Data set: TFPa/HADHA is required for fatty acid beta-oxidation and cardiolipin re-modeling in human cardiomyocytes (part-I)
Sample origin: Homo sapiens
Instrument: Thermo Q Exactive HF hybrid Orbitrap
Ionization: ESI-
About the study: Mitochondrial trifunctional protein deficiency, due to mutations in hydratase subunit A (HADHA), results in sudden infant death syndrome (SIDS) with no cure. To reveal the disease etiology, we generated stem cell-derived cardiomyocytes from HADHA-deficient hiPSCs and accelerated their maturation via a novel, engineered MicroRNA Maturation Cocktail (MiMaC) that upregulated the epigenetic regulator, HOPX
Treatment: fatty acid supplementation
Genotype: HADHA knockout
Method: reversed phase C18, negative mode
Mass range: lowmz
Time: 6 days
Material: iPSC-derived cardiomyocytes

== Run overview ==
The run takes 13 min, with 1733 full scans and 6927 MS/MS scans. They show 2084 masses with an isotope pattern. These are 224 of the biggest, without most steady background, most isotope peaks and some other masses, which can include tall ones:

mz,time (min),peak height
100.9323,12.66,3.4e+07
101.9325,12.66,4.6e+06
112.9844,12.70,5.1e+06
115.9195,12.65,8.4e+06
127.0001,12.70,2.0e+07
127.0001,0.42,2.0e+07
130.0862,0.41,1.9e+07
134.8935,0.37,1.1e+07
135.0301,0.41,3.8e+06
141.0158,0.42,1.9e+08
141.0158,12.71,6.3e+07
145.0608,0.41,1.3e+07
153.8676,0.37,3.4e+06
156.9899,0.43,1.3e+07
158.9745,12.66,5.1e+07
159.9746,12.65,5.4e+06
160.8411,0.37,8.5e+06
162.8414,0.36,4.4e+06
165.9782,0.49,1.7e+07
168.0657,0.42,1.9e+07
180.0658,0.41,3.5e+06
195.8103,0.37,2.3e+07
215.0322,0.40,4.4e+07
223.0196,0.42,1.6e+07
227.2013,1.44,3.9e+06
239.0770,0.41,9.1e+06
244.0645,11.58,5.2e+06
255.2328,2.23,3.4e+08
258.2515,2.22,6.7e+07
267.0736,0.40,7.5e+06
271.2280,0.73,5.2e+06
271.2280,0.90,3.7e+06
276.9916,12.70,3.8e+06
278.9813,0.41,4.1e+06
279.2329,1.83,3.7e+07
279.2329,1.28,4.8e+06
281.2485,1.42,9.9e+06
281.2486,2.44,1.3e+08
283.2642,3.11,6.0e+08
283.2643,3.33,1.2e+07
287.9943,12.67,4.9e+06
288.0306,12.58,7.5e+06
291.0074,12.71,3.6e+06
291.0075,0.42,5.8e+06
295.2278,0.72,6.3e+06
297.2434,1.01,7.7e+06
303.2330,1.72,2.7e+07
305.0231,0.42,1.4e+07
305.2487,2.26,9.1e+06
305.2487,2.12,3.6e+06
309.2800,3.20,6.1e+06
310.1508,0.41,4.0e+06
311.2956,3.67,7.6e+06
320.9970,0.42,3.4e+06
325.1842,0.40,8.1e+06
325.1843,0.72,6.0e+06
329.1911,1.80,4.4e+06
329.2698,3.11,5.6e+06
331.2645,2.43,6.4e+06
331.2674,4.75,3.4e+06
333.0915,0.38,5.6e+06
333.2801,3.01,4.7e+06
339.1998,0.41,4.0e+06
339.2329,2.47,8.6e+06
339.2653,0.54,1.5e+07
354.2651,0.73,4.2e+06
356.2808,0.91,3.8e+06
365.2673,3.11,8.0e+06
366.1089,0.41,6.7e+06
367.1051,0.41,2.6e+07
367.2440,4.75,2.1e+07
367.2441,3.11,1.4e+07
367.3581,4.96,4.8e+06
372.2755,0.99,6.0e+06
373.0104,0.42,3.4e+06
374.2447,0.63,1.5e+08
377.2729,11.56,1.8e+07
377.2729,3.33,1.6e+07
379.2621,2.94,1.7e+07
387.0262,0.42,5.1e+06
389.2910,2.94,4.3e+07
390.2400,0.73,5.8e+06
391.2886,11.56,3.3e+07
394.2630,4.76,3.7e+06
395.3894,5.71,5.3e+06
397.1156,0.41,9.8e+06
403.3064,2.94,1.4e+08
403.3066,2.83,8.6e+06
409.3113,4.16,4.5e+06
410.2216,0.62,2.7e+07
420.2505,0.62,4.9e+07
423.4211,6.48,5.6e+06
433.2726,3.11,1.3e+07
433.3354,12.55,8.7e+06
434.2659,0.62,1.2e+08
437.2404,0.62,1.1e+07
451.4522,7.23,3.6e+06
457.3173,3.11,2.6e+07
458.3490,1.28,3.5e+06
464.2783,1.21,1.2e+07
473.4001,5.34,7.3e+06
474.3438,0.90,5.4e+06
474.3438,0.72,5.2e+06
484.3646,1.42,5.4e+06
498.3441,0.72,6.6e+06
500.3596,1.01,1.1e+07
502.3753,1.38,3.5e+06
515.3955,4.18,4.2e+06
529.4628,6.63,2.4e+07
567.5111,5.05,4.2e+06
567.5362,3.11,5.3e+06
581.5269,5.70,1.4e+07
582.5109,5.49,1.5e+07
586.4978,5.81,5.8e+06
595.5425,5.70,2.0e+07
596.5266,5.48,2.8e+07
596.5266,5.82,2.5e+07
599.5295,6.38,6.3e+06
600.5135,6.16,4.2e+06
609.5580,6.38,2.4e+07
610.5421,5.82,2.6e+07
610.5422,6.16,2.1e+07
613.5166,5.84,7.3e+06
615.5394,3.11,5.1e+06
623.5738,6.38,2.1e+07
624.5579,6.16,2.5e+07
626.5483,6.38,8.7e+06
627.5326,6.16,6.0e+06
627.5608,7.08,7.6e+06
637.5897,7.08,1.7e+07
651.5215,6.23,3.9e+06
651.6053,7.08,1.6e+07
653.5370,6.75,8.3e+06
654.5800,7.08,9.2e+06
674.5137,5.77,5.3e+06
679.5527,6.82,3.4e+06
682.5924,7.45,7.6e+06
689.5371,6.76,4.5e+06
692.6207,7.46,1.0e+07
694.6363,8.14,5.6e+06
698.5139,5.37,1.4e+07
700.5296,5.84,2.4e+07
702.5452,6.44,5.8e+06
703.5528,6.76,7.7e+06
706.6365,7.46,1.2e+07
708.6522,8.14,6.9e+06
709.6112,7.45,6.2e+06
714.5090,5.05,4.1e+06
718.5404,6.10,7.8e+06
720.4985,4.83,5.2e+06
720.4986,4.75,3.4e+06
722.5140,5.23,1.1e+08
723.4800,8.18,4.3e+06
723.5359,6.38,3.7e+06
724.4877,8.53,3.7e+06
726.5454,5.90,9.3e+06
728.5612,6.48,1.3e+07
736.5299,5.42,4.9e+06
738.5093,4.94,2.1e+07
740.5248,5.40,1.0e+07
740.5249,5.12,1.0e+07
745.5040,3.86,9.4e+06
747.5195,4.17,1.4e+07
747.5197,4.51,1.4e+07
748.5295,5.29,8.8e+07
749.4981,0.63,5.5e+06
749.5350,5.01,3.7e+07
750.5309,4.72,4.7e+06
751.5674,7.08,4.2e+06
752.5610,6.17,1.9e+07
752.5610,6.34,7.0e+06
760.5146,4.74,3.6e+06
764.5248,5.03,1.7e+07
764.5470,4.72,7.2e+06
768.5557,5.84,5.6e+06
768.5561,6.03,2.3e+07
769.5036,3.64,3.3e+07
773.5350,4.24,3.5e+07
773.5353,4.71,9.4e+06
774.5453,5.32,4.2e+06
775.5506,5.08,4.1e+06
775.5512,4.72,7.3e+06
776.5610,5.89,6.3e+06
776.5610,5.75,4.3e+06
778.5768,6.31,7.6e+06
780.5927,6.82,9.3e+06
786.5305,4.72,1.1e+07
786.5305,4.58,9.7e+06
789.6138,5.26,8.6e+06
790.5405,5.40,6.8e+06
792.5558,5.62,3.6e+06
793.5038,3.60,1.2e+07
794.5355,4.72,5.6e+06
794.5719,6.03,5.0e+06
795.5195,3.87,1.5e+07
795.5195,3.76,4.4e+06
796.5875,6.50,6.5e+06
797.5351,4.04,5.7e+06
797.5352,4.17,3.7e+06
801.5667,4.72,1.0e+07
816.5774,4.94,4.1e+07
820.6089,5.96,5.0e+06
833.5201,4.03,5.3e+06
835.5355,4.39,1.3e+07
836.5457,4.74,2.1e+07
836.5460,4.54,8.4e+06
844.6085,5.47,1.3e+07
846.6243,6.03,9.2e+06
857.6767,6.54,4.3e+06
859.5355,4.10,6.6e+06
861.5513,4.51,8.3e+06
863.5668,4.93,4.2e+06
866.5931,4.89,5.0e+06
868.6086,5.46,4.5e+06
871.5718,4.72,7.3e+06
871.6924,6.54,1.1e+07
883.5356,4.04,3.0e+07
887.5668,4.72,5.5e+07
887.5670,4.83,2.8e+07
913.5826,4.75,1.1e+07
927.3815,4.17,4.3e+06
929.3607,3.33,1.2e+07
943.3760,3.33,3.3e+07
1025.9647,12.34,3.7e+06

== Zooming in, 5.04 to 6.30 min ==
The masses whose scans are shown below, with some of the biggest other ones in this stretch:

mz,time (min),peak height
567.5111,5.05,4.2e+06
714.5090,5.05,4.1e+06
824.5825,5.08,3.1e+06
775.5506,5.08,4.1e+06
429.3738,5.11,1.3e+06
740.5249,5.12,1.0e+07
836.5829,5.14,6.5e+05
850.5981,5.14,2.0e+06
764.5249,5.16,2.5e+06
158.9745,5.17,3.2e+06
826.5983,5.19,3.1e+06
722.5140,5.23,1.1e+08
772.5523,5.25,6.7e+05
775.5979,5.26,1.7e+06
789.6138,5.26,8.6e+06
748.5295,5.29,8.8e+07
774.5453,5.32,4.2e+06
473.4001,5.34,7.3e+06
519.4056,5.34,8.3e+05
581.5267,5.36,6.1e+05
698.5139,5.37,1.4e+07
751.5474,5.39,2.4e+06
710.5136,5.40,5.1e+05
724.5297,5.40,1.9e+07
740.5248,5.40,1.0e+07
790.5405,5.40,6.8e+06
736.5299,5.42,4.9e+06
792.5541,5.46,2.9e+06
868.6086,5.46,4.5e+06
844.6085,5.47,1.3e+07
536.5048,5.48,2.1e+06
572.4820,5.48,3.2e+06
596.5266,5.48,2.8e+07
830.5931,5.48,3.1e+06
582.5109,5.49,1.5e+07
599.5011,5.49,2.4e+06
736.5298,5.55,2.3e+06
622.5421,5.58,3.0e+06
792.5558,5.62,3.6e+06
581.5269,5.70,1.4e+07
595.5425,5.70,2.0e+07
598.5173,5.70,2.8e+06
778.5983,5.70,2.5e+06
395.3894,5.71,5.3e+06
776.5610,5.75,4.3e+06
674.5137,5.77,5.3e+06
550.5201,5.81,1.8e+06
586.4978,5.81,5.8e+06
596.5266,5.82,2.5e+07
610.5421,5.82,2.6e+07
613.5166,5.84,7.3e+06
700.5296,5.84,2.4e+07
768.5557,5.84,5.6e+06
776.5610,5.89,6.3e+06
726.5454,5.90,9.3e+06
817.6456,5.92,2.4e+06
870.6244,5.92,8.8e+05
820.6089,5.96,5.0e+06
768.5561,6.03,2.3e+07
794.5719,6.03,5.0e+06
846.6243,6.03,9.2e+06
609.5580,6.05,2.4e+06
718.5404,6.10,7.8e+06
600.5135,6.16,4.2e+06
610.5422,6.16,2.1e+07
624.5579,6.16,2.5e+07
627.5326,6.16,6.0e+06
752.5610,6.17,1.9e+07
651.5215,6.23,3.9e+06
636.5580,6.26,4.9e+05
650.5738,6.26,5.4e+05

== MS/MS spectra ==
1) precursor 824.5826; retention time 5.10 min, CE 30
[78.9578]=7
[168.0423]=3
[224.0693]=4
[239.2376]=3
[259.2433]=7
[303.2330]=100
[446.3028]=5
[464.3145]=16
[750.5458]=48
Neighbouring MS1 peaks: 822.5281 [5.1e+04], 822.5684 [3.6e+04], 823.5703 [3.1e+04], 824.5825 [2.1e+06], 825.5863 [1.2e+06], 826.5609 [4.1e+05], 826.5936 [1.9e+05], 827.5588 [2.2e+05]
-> Tentatively the lipid PC O-36:5 (C44H80NO7P, [M+CH3COO]-).
Peak formulas, by exact mass: 259.2433 C19H31-; 303.2330 C20H31O2-; 446.3028 C23H45NO5P-; 464.3145 C23H47NO6P-; 750.5458 C43H77NO7P-

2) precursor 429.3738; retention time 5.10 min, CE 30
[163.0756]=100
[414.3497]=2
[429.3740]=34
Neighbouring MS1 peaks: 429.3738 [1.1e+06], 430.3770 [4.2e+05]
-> [M-H]- of C29H50O2; probably alpha-Tocopherol, Cc1c(C)c2c(c(C)c1O)CCC(C)(CCCC(C)CCCC(C)CCCC(C)C)O2 or a near isomer. Class: Prenol lipids. A better scan would help confirm this.
Peak formulas, by exact mass: 163.0756 C10H11O2-; 429.3740 C29H49O2- precursor
Ranked candidates for C29H50O2 [M-H]-: alpha-Tocopherol, Cc1c(C)c2c(c(C)c1O)CCC(C)(CCCC(C)CCCC(C)CCCC(C)C)O2 (0.28); Cc1c(C)c2c(c(C)c1O)CCC(C)(CCCC(C)CC(C)CCCCCC(C)C)O2 (0.10); CCC(CCCC(C)CCCC(C)C)CCC1(C)CCc2c(C)c(O)c(C)c(C)c2O1 (0.05); CCCCCCC(C)CCCC(C)CCCC1(C)CCc2c(C)c(O)c(C)c(C)c2O1 (0.05); CCc1c(O)cc(C)c2c1CCC(C)(CCCC(C)CCCC(C)CCCC(C)C)O2 (0.04); not listed (0.48)

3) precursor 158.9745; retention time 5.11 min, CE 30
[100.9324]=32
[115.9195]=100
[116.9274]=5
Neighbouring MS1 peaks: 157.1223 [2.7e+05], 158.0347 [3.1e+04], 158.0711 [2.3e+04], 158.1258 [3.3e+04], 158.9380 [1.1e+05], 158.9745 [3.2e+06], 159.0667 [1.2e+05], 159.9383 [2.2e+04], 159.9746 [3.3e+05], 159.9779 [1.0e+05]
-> Reads as inorganic or metal-containing ion.

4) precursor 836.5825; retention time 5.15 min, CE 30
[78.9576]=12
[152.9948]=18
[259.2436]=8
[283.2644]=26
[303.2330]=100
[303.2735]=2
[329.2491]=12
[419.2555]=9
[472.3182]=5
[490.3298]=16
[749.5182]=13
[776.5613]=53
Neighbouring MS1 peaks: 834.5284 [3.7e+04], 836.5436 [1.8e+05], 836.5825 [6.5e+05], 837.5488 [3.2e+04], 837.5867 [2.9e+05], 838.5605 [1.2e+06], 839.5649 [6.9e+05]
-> Tentatively the lipid PC O-38:6 (C46H82NO7P, [M+HCOO]-).
Peak formulas, by exact mass: 259.2436 C19H31-; 283.2644 C18H35O2-; 303.2330 C20H31O2-; 329.2491 C22H33O2-; 490.3298 C25H49NO6P-; 776.5613 C45H79NO7P-

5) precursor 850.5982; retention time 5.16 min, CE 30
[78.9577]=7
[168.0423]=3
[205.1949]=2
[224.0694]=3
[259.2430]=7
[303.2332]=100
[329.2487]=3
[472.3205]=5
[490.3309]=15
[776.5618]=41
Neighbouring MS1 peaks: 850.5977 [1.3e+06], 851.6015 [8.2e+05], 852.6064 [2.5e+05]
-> Comes out with scan 4, and together they fit one molecule, C46H82NO7P, as [M+HCOO]- there and [M+CH3COO]- here. Tentatively the lipid PC O-38:6 (C46H82NO7P, [M+CH3COO]-).
Peak formulas, by exact mass: 259.2430 C19H31-; 303.2332 C20H31O2-; 472.3205 C25H47NO5P-; 490.3309 C25H49NO6P-; 776.5618 C45H79NO7P-

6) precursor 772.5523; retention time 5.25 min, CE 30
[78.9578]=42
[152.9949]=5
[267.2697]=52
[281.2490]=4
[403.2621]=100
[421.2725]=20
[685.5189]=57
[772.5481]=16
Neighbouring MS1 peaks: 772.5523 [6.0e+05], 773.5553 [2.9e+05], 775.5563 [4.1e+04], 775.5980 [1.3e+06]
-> Tentatively the lipid PS O-36:2 (C42H80NO9P, [M-H]-).
Peak formulas, by exact mass: 152.9949 C3H6O5P-; 267.2697 C18H35O-; 281.2490 C18H33O2-; 403.2621 C21H40O5P-; 421.2725 C21H42O6P-; 685.5189 C39H74O7P-; 772.5481 C42H79NO9P- precursor

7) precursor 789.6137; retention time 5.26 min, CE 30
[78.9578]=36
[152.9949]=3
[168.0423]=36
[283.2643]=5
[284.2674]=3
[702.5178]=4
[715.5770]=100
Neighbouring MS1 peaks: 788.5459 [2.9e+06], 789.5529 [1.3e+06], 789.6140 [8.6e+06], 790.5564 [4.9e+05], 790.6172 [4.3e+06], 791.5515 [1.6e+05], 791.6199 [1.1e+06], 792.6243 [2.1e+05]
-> C43H86N2O8P-; most likely C41H83N2O6P as [M+CH3COO]-. No structure assigned. Class: Sphingolipids.
Peak formulas, by exact mass: 168.0423 C4H11NO4P-; 283.2643 C18H35O2-; 715.5770 C40H80N2O6P-

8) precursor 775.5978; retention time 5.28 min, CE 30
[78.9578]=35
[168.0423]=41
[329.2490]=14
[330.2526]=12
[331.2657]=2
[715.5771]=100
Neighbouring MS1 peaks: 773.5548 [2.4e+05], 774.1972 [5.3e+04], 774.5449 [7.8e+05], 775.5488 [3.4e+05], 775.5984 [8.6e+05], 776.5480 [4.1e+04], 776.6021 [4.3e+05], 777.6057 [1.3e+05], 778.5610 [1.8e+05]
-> Elutes with scan 7, and the two masses fit one molecule, C41H83N2O6P, as [M+CH3COO]- there and [M+HCOO]- here. Lipid: SM 36:1;O2 (C41H83N2O6P, [M+HCOO]-).
Peak formulas, by exact mass: 168.0423 C4H11NO4P-; 329.2490 C22H33O2-; 715.5771 C40H80N2O6P-

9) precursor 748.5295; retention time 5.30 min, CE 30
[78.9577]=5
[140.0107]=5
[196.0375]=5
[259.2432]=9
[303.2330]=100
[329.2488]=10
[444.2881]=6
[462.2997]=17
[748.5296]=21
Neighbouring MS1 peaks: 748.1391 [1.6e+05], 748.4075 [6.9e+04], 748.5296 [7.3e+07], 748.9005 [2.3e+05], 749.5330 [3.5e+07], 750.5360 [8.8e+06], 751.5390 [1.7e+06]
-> C43H75NO7P-; most likely C43H76NO7P as [M-H]-. No structure assigned. Class: Glycerophospholipids.
Peak formulas, by exact mass: 196.0375 C5H11NO5P-; 259.2432 C19H31-; 303.2330 C20H31O2-; 329.2488 C22H33O2-; 444.2881 C23H43NO5P-; 462.2997 C23H45NO6P-; 748.5296 C43H75NO7P- precursor

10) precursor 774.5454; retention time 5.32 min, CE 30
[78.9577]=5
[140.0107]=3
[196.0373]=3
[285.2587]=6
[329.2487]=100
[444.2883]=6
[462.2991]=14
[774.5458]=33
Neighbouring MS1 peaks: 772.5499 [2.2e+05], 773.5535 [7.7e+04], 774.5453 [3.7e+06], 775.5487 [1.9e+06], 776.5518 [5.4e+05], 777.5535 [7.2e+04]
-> Tentatively the lipid PE O-40:7 (C45H78NO7P, [M-H]-).
Peak formulas, by exact mass: 285.2587 C21H33-; 329.2487 C22H33O2-; 444.2883 C23H43NO5P-; 462.2991 C23H45NO6P-; 774.5458 C45H77NO7P- precursor

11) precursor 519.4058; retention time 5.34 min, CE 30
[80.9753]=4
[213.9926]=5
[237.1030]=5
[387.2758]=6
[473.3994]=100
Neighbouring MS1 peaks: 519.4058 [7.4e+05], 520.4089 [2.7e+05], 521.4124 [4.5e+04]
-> Best ion formula, uncertain: C32H55O5-.
Peak formulas, by exact mass: 473.3994 C31H53O3-

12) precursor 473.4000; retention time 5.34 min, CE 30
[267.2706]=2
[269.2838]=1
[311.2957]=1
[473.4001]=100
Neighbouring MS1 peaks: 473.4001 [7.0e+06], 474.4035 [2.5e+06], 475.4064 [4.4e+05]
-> C31H53O3-; most likely C31H54O3 as [M-H]-. No structure assigned.

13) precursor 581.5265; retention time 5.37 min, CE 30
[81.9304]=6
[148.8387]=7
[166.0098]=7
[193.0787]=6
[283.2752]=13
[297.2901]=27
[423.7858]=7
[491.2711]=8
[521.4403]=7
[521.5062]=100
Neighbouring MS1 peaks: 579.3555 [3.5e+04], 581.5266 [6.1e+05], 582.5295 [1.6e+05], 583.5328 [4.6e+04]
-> Composition C35H69N2O4-; not identified further.
Peak formulas, by exact mass: 283.2752 C17H35N2O-; 521.5062 C33H65N2O2-

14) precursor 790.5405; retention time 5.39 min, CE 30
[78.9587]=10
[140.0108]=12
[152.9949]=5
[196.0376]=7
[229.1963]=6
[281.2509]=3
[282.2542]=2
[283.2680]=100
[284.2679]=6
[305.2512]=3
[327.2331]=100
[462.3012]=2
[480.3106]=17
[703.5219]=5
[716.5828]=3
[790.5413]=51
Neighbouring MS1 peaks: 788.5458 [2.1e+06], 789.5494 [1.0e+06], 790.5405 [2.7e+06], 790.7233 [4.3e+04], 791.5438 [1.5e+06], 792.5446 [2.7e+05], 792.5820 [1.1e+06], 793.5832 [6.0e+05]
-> Composition C45H77NO8P-; not identified further. Class: Glycerophospholipids.
Peak formulas, by exact mass: 78.9587 O3P-; 140.0108 C2H7NO4P-; 152.9949 C3H6O5P-; 196.0376 C5H11NO5P-; 229.1963 C17H25-; 327.2331 C22H31O2-; 790.5413 C45H77NO8P- precursor

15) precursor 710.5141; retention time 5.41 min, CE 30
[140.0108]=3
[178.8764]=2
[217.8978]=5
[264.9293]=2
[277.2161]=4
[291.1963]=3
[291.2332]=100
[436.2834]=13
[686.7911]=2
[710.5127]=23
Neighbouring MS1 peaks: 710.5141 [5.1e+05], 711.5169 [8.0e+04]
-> Best ion formula, uncertain: C40H73NO7P-.
Peak formulas, by exact mass: 291.2332 C19H31O2-; 436.2834 C21H43NO6P-; 710.5127 C40H73NO7P- precursor

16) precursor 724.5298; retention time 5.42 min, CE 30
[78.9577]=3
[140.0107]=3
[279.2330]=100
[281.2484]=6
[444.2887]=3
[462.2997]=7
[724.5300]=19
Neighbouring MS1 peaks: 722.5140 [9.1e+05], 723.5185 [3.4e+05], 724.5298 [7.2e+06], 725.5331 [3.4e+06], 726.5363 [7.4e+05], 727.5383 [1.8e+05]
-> C41H75NO7P-; most likely C41H76NO7P as [M-H]-. No structure assigned. Class: Glycerophospholipids.
Peak formulas, by exact mass: 279.2330 C18H31O2-; 281.2484 C18H33O2-; 462.2997 C23H45NO6P-; 724.5300 C41H75NO7P- precursor

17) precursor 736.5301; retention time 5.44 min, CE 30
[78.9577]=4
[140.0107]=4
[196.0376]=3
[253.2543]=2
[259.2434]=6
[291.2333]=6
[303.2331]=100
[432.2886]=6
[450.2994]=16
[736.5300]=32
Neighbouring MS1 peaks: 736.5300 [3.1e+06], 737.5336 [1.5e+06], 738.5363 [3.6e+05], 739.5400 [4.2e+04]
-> Best ion formula, uncertain: C42H75NO7P-.
Peak formulas, by exact mass: 259.2434 C19H31-; 291.2333 C19H31O2-; 303.2331 C20H31O2-; 432.2886 C22H43NO5P-; 450.2994 C22H45NO6P-; 736.5300 C42H75NO7P- precursor

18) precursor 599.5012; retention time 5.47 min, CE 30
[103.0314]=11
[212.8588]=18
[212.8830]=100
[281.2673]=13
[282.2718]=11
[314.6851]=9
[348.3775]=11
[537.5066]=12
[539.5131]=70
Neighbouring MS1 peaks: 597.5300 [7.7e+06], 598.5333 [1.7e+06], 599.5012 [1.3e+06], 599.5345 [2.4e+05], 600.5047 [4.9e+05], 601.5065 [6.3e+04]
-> Reads as inorganic or metal-containing ion.

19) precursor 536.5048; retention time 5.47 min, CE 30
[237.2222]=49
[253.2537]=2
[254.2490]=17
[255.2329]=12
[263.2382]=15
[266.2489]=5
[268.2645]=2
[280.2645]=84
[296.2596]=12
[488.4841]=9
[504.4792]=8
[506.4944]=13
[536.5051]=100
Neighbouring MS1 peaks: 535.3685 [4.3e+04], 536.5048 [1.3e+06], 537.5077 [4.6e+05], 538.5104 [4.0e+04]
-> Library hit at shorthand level: Cer 34:1;O2 | C34H67NO3 | [M-H]-.
Peak formulas, by exact mass: 237.2222 C16H29O-; 254.2490 C16H32NO-; 255.2329 C16H31O2-; 263.2382 C18H31O-; 280.2645 C18H34NO-; 296.2596 C18H34NO2-; 488.4841 C33H62NO-; 504.4792 C33H62NO2-; 506.4944 C33H64NO2-; 536.5051 C34H66NO3- precursor

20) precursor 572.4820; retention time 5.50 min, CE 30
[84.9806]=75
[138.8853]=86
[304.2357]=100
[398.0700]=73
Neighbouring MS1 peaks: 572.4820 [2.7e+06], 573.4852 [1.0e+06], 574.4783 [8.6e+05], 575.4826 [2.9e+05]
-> Elutes with scan 19, and together they fit one molecule, C34H67NO3, as [M-H]- there and [M+Cl]- here. That would make the ion C34H67ClNO3-.

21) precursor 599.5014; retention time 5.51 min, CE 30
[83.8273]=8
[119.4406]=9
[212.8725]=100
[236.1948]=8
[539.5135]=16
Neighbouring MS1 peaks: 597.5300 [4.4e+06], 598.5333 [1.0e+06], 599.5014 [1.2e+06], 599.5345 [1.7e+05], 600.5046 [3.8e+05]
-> Appears at about the same time as scan 19, and the two masses fit one molecule, C34H67NO3, as [M-H]- there and [M+NO3]- here. Without that clue: Reads as inorganic or metal-containing ion. A better scan would help confirm this.

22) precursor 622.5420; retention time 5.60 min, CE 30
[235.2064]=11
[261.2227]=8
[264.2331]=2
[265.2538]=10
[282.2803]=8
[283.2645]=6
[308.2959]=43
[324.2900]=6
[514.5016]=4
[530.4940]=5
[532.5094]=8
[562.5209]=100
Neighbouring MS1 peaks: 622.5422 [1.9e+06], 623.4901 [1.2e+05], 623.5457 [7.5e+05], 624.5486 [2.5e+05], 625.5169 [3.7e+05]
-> Tentatively the lipid Cer 36:2;O2 (C36H69NO3, [M+CH3COO]-).
Peak formulas, by exact mass: 235.2064 C16H27O-; 261.2227 C18H29O-; 265.2538 C18H33O-; 282.2803 C18H36NO-; 283.2645 C18H35O2-; 308.2959 C20H38NO-; 324.2900 C20H38NO2-; 530.4940 C35H64NO2-; 532.5094 C35H66NO2-; 562.5209 C36H68NO3-

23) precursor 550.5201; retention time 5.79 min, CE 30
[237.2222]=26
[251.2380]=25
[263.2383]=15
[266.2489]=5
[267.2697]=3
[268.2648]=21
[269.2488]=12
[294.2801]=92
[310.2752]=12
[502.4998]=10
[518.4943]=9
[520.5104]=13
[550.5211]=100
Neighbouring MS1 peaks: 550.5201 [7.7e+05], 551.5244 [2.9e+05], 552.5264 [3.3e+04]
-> Lipid Cer 35:1;O2 (C35H69NO3, [M-H]-), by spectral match. (ceramide).
Peak formulas, by exact mass: 237.2222 C16H29O-; 251.2380 C17H31O-; 263.2383 C18H31O-; 268.2648 C17H34NO-; 269.2488 C17H33O2-; 294.2801 C19H36NO-; 310.2752 C19H36NO2-; 502.4998 C34H64NO-; 518.4943 C34H64NO2-; 520.5104 C34H66NO2-; 550.5211 C35H68NO3- precursor

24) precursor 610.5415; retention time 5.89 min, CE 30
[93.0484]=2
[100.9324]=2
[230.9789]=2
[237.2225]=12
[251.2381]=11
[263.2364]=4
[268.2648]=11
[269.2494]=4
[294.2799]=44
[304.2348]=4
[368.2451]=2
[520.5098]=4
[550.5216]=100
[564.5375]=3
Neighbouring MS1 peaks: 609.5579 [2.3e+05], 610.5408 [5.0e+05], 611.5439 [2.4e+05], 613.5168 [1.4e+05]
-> Comes out with scan 23, and together they fit one molecule, C35H69NO3, as [M-H]- there and [M+CH3COO]- here. Cer 35:1;O2, C35H69NO3, [M+CH3COO]- (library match). Compound class: ceramide.
Peak formulas, by exact mass: 237.2225 C16H29O-; 251.2381 C17H31O-; 268.2648 C17H34NO-; 269.2494 C17H33O2-; 294.2799 C19H36NO-; 550.5216 C35H68NO3-

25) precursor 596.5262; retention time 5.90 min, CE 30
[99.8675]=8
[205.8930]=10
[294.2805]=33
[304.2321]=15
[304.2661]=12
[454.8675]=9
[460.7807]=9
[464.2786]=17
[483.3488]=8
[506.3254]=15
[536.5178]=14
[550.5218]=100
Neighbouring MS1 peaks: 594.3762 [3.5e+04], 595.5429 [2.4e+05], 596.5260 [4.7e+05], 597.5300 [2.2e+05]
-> Elutes with scan 23, and the two masses fit one molecule, C35H69NO3, as [M-H]- there and [M+HCOO]- here. The ion is then C36H70NO5-.
Peak formulas, by exact mass: 294.2805 C19H36NO-; 550.5218 C35H68NO3-

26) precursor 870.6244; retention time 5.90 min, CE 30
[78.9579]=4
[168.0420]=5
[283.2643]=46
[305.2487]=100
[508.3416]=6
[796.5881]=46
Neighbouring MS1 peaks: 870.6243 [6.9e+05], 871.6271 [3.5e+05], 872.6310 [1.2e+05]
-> Lipid: PC 18:0_20:3 (C46H86NO8P, [M+CH3COO]-).
Peak formulas, by exact mass: 283.2643 C18H35O2-; 305.2487 C20H33O2-; 508.3416 C25H51NO7P-; 796.5881 C45H83NO8P-

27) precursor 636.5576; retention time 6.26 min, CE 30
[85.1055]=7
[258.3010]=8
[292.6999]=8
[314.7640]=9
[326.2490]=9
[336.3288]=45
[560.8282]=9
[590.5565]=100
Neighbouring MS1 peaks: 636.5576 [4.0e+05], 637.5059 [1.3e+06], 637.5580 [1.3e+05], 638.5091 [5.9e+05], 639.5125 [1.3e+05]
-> Best ion formula, uncertain: C39H74NO5-.

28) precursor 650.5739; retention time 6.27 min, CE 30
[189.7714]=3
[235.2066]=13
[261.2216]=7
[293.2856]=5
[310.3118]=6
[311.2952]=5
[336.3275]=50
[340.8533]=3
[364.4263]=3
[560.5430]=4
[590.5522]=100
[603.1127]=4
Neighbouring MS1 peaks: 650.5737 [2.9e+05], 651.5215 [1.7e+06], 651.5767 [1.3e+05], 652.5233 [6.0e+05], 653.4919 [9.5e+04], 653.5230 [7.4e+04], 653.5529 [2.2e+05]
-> Tentatively the lipid Cer 38:2;O2 (C38H73NO3, [M+CH3COO]-).
Peak formulas, by exact mass: 235.2066 C16H27O-; 261.2216 C18H29O-; 293.2856 C20H37O-; 310.3118 C20H40NO-; 311.2952 C20H39O2-; 336.3275 C22H42NO-; 590.5522 C38H72NO3-

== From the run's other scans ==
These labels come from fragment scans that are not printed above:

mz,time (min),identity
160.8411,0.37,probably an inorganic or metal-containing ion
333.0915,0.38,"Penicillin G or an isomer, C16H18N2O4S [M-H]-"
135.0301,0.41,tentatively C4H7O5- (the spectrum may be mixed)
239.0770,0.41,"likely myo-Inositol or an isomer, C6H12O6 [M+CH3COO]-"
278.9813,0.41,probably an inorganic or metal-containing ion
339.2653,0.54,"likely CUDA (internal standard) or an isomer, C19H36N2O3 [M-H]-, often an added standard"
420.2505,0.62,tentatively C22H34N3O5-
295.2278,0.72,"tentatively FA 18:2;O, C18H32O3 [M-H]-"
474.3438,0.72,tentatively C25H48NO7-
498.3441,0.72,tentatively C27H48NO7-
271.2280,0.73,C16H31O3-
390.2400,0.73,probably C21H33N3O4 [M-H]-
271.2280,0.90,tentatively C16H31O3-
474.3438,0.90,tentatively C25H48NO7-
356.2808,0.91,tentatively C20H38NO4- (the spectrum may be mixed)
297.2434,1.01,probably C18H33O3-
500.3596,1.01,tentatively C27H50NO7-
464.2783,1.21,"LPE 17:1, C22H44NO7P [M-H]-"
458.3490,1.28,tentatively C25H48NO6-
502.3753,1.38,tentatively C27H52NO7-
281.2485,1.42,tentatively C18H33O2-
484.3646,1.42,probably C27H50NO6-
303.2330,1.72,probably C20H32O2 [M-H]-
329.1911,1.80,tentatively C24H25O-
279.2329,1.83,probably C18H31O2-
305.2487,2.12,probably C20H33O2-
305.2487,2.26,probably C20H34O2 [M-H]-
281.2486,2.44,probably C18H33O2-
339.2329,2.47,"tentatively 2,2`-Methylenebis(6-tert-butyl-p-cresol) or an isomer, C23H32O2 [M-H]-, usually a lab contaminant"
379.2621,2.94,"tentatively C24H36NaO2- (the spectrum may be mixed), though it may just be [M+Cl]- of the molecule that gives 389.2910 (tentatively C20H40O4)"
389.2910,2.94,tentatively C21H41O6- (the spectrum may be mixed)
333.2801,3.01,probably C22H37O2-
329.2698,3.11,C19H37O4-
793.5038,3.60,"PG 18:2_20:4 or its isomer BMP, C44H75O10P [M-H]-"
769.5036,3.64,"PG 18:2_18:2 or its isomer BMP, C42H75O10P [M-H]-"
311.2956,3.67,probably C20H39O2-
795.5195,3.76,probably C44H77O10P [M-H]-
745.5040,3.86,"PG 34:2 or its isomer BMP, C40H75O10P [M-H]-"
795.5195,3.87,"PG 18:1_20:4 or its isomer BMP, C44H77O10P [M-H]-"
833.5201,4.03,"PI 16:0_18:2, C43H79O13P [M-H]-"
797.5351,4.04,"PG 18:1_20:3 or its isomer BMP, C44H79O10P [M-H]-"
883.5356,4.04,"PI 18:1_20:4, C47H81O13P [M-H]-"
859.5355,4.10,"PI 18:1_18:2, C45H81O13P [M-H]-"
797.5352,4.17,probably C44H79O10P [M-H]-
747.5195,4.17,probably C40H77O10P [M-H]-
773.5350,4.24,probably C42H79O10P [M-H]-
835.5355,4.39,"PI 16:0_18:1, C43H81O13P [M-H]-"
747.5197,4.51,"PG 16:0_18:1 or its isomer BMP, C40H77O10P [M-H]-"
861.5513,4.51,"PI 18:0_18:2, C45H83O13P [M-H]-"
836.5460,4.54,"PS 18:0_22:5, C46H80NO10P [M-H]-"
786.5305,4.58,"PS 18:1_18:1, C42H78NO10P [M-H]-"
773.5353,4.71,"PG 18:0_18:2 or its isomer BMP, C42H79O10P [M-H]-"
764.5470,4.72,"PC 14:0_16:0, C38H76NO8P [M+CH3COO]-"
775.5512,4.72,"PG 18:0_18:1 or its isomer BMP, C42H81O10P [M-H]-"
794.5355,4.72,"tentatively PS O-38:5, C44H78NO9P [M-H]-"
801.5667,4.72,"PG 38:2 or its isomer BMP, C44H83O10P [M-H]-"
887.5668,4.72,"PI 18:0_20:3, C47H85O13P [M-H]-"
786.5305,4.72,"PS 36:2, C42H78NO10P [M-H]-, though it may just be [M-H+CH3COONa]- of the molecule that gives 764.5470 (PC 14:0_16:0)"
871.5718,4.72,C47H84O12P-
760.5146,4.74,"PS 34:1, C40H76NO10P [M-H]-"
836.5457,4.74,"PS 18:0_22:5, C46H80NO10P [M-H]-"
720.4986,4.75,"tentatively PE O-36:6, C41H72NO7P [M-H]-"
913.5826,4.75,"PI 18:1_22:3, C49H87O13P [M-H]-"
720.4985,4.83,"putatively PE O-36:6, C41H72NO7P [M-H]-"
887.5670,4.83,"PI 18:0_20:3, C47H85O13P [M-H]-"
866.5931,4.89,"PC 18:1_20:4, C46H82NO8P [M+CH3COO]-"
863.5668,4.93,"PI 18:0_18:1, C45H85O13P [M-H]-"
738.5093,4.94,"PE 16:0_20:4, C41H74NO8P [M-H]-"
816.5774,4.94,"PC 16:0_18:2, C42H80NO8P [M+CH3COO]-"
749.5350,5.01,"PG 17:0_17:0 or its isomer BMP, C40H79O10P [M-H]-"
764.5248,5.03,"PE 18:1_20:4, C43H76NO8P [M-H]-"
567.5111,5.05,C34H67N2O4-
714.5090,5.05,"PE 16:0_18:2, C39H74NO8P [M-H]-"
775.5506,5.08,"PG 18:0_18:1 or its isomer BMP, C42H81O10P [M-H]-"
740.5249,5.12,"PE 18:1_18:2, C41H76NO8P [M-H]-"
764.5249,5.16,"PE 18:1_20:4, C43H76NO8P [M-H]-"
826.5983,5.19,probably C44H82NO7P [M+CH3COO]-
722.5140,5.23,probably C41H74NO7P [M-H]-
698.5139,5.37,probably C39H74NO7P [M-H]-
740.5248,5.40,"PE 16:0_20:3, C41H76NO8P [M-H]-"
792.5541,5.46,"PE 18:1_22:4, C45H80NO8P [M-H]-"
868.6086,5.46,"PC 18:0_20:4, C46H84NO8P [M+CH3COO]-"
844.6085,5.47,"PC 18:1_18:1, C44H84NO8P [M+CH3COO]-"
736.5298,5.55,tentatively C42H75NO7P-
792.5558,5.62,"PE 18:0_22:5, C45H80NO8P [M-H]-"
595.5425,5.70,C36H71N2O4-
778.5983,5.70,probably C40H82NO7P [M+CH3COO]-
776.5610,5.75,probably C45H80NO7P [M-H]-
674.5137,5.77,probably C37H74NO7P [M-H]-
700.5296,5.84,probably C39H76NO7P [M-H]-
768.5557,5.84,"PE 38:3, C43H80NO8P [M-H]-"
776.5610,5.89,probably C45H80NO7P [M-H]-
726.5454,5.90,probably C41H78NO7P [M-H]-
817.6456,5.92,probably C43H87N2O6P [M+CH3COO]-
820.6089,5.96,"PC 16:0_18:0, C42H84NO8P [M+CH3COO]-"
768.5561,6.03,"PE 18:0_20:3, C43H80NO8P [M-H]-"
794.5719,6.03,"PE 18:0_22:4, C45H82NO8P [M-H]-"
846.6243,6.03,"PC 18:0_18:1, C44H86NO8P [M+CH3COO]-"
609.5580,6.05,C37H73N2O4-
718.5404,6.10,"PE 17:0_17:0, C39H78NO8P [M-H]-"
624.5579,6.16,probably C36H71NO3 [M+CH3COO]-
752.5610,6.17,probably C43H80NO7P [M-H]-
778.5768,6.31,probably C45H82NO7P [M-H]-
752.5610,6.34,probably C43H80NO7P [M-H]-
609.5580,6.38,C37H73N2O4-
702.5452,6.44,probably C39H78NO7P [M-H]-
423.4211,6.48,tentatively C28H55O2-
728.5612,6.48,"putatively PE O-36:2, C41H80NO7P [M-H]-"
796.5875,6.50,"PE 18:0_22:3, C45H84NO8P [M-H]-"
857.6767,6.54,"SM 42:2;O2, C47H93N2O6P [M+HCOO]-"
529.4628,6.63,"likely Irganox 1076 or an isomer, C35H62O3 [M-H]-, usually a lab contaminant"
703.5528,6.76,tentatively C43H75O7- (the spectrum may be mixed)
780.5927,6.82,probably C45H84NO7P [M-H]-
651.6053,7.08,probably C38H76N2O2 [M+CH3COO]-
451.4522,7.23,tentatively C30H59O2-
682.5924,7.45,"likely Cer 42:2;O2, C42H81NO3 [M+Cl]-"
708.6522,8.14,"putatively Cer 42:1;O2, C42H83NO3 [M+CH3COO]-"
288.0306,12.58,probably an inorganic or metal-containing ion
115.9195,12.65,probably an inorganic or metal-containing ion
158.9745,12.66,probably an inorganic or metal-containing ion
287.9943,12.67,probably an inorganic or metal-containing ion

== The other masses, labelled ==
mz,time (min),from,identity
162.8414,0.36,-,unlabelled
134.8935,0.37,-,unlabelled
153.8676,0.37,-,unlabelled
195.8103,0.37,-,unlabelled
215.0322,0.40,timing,probably [M+Cl]- of the molecule that gives 239.0770 (likely myo-Inositol or an isomer)
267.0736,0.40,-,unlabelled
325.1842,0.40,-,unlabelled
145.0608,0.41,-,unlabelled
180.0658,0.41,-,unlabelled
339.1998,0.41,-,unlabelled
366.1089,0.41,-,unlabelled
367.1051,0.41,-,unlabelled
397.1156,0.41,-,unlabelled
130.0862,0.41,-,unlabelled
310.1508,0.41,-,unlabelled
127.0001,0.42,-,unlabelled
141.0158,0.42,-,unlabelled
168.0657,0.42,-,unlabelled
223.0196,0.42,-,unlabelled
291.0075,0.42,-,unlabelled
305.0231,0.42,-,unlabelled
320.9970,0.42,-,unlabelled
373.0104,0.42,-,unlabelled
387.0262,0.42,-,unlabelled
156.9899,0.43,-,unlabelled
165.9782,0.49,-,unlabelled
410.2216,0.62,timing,probably [M+Cl]- of the molecule that gives 420.2505 (tentatively C21H33N3O3)
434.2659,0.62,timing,probably [M+CH3COO]- of the molecule that gives 420.2505 (tentatively C21H33N3O3)
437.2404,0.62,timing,probably [M+NO3]- of the molecule that gives 420.2505 (tentatively C21H33N3O3)
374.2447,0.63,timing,probably [M-H]- of the molecule that gives 420.2505 (tentatively C21H33N3O3)
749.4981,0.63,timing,probably [2M-H]- of the molecule that gives 420.2505 (tentatively C21H33N3O3)
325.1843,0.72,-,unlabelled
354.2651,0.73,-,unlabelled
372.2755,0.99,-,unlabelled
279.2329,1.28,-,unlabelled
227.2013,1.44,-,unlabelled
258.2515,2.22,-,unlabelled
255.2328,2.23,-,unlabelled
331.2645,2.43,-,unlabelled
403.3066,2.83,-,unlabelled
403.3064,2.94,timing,probably [M+CH3COO]- of the molecule that gives 389.2910 (tentatively C20H40O4)
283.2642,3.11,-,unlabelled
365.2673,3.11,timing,probably [M-H+CH3COONa]- of the molecule that gives 329.2698 (C18H36O2)
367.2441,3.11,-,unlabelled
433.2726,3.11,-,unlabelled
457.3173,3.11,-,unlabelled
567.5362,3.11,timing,probably [2M-H]- of the molecule that gives 329.2698 (C18H36O2)
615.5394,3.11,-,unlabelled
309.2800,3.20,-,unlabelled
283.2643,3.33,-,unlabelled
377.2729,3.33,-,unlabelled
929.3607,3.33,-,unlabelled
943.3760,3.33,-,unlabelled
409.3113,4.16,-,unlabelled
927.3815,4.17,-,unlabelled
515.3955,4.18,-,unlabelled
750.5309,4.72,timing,probably [M+HCOO]- of the molecule that gives 764.5470 (PC 14:0_16:0)
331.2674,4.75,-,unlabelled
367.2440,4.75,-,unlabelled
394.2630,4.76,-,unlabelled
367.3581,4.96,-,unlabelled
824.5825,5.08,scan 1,"tentatively PC O-36:5, C44H80NO7P [M+CH3COO]-"
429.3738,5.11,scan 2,"likely alpha-Tocopherol or an isomer, C29H50O2 [M-H]-"
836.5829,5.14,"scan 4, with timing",probably [M+HCOO]- of the molecule that gives 850.5981 (tentatively PC O-38:6)
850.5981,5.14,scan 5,"tentatively PC O-38:6, C46H82NO7P [M+CH3COO]-"
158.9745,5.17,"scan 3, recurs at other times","probably an inorganic or metal-containing ion (perhaps background, or a peak's tail)"
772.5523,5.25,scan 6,"tentatively PS O-36:2, C42H80NO9P [M-H]-"
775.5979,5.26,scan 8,"SM 36:1;O2, C41H83N2O6P [M+HCOO]-"
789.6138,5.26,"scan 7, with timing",probably [M+CH3COO]- of the molecule that gives 775.5979 (SM 36:1;O2)
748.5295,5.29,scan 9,probably C43H76NO7P [M-H]-
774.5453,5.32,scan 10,"tentatively PE O-40:7, C45H78NO7P [M-H]-"
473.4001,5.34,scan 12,probably C31H54O3 [M-H]-
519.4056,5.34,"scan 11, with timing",probably [M+HCOO]- of the molecule that gives 473.4001 (C31H54O3)
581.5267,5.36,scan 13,C35H69N2O4-
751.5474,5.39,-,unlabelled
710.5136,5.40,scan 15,tentatively C40H73NO7P-
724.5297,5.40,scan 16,probably C41H76NO7P [M-H]-
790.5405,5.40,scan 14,C45H77NO8P-
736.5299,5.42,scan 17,tentatively C42H75NO7P-
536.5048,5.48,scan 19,"putatively Cer 34:1;O2, C34H67NO3 [M-H]-"
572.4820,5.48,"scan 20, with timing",probably [M+Cl]- of the molecule that gives 536.5048 (putatively Cer 34:1;O2)
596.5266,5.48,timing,probably [M+CH3COO]- of the molecule that gives 536.5048 (putatively Cer 34:1;O2)
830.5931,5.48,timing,probably [M+HCOO]- of the molecule that gives 844.6085 (PC 18:1_18:1)
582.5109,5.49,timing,probably [M+HCOO]- of the molecule that gives 536.5048 (putatively Cer 34:1;O2)
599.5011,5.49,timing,probably [M+NO3]- of the molecule that gives 536.5048 (putatively Cer 34:1;O2)
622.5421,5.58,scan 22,"tentatively Cer 36:2;O2, C36H69NO3 [M+CH3COO]-"
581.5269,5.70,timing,probably [M+HCOO]- of the molecule that gives 595.5425 (C34H68N2O2)
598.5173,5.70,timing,probably [M+NO3]- of the molecule that gives 595.5425 (C34H68N2O2)
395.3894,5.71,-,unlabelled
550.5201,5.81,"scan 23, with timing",probably [M-H]- of the molecule that gives 610.5421 (putatively Cer 35:1;O2)
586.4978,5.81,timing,probably [M+Cl]- of the molecule that gives 610.5421 (putatively Cer 35:1;O2)
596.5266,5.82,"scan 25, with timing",probably [M+HCOO]- of the molecule that gives 610.5421 (putatively Cer 35:1;O2)
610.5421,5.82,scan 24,"putatively Cer 35:1;O2, C35H69NO3 [M+CH3COO]-"
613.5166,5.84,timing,probably [M+NO3]- of the molecule that gives 610.5421 (putatively Cer 35:1;O2)
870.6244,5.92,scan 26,"PC 18:0_20:3, C46H86NO8P [M+CH3COO]-"
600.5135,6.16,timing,probably [M+Cl]- of the molecule that gives 624.5579 (C36H71NO3)
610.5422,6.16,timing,probably [M+HCOO]- of the molecule that gives 624.5579 (C36H71NO3)
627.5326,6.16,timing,probably [M+NO3]- of the molecule that gives 624.5579 (C36H71NO3)
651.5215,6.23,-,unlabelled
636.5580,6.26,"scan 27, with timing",probably [M+HCOO]- of the molecule that gives 650.5738 (tentatively Cer 38:2;O2)
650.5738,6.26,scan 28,"tentatively Cer 38:2;O2, C38H73NO3 [M+CH3COO]-"
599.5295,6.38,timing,probably [M+Cl]- of the molecule that gives 609.5580 (C36H72N2O2)
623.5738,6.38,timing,probably [M+CH3COO]- of the molecule that gives 609.5580 (C36H72N2O2)
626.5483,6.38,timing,probably [M+NO3]- of the molecule that gives 609.5580 (C36H72N2O2)
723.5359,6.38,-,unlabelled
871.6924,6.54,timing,probably [M+CH3COO]- of the molecule that gives 857.6767 (SM 42:2;O2)
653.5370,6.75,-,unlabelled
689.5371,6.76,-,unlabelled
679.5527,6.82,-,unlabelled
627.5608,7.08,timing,probably [M+Cl]- of the molecule that gives 651.6053 (C38H76N2O2)
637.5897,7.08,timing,probably [M+HCOO]- of the molecule that gives 651.6053 (C38H76N2O2)
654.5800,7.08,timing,probably [M+NO3]- of the molecule that gives 651.6053 (C38H76N2O2)
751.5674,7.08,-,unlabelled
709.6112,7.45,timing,probably [M+NO3]- of the molecule that gives 682.5924 (likely Cer 42:2;O2)
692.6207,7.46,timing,probably [M+HCOO]- of the molecule that gives 682.5924 (likely Cer 42:2;O2)
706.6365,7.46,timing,probably [M+CH3COO]- of the molecule that gives 682.5924 (likely Cer 42:2;O2)
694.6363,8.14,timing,probably [M+HCOO]- of the molecule that gives 708.6522 (putatively Cer 42:1;O2)
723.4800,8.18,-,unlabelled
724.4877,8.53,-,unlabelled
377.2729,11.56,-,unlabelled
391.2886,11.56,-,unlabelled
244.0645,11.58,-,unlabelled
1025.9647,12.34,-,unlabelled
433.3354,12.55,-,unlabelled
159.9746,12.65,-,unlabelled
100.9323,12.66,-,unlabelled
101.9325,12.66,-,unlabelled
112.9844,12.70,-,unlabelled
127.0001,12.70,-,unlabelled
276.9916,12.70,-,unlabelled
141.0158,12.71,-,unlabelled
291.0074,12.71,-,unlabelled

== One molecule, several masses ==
- At 0.41 min, 2 masses probably come from one molecule, likely myo-Inositol or an isomer (C6H12O6): 239.0770 [M+CH3COO]- and 215.0322 [M+Cl]-.
- At 0.62 min, 6 masses probably come from one molecule, C21H33N3O3: 420.2505 [M+HCOO]-, 374.2447 [M-H]-, 434.2659 [M+CH3COO]-, 410.2216 [M+Cl]-, 437.2404 [M+NO3]- and 749.4981 [2M-H]-.
- At 2.94 min, 2 masses probably come from one molecule, C20H40O4: 389.2910 [M+HCOO]- and 403.3064 [M+CH3COO]-.
- At 3.11 min, 3 masses probably come from one molecule, C18H36O2: 329.2698 [M+HCOO]-, 365.2673 [M-H+CH3COONa]- and 567.5362 [2M-H]-.
- At 4.72 min, 2 masses probably come from one molecule, PC 14:0_16:0 (C38H76NO8P): 764.5470 [M+CH3COO]- and 750.5309 [M+HCOO]-.
- At 5.14 min, 2 masses probably come from one molecule, tentatively PC O-38:6 (C46H82NO7P): 850.5981 [M+CH3COO]- and 836.5829 [M+HCOO]-.
- At 5.26 min, 2 masses probably come from one molecule, SM 36:1;O2 (C41H83N2O6P): 775.5979 [M+HCOO]- and 789.6138 [M+CH3COO]-.
- At 5.34 min, 2 masses probably come from one molecule, C31H54O3: 473.4001 [M-H]- and 519.4056 [M+HCOO]-.
- At 5.47 min, 2 masses probably come from one molecule, PC 18:1_18:1 (C44H84NO8P): 844.6085 [M+CH3COO]- and 830.5931 [M+HCOO]-.
- At 5.48 min, 5 masses probably come from one molecule, putatively Cer 34:1;O2 (C34H67NO3): 536.5048 [M-H]-, 582.5109 [M+HCOO]-, 596.5266 [M+CH3COO]-, 572.4820 [M+Cl]- and 599.5011 [M+NO3]-.
- At 5.70 min, 3 masses probably come from one molecule, C34H68N2O2: 595.5425 [M+CH3COO]-, 581.5269 [M+HCOO]- and 598.5173 [M+NO3]-.
- At 5.82 min, 5 masses probably come from one molecule, putatively Cer 35:1;O2 (C35H69NO3): 610.5421 [M+CH3COO]-, 550.5201 [M-H]-, 596.5266 [M+HCOO]-, 586.4978 [M+Cl]- and 613.5166 [M+NO3]-.
- At 6.16 min, 4 masses probably come from one molecule, C36H71NO3: 624.5579 [M+CH3COO]-, 610.5422 [M+HCOO]-, 600.5135 [M+Cl]- and 627.5326 [M+NO3]-.
- At 6.26 min, 2 masses probably come from one molecule, tentatively Cer 38:2;O2 (C38H73NO3): 650.5738 [M+CH3COO]- and 636.5580 [M+HCOO]-.
- At 6.38 min, 4 masses probably come from one molecule, C36H72N2O2: 609.5580 [M+HCOO]-, 623.5738 [M+CH3COO]-, 599.5295 [M+Cl]- and 626.5483 [M+NO3]-.
- At 6.54 min, 2 masses probably come from one molecule, SM 42:2;O2 (C47H93N2O6P): 857.6767 [M+HCOO]- and 871.6924 [M+CH3COO]-.
- At 7.08 min, 4 masses probably come from one molecule, C38H76N2O2: 651.6053 [M+CH3COO]-, 637.5897 [M+HCOO]-, 627.5608 [M+Cl]- and 654.5800 [M+NO3]-.
- At 7.45 min, 4 masses probably come from one molecule, likely Cer 42:2;O2 (C42H81NO3): 682.5924 [M+Cl]-, 692.6207 [M+HCOO]-, 706.6365 [M+CH3COO]- and 709.6112 [M+NO3]-.
- At 8.14 min, 2 masses probably come from one molecule, putatively Cer 42:1;O2 (C42H83NO3): 708.6522 [M+CH3COO]- and 694.6363 [M+HCOO]-.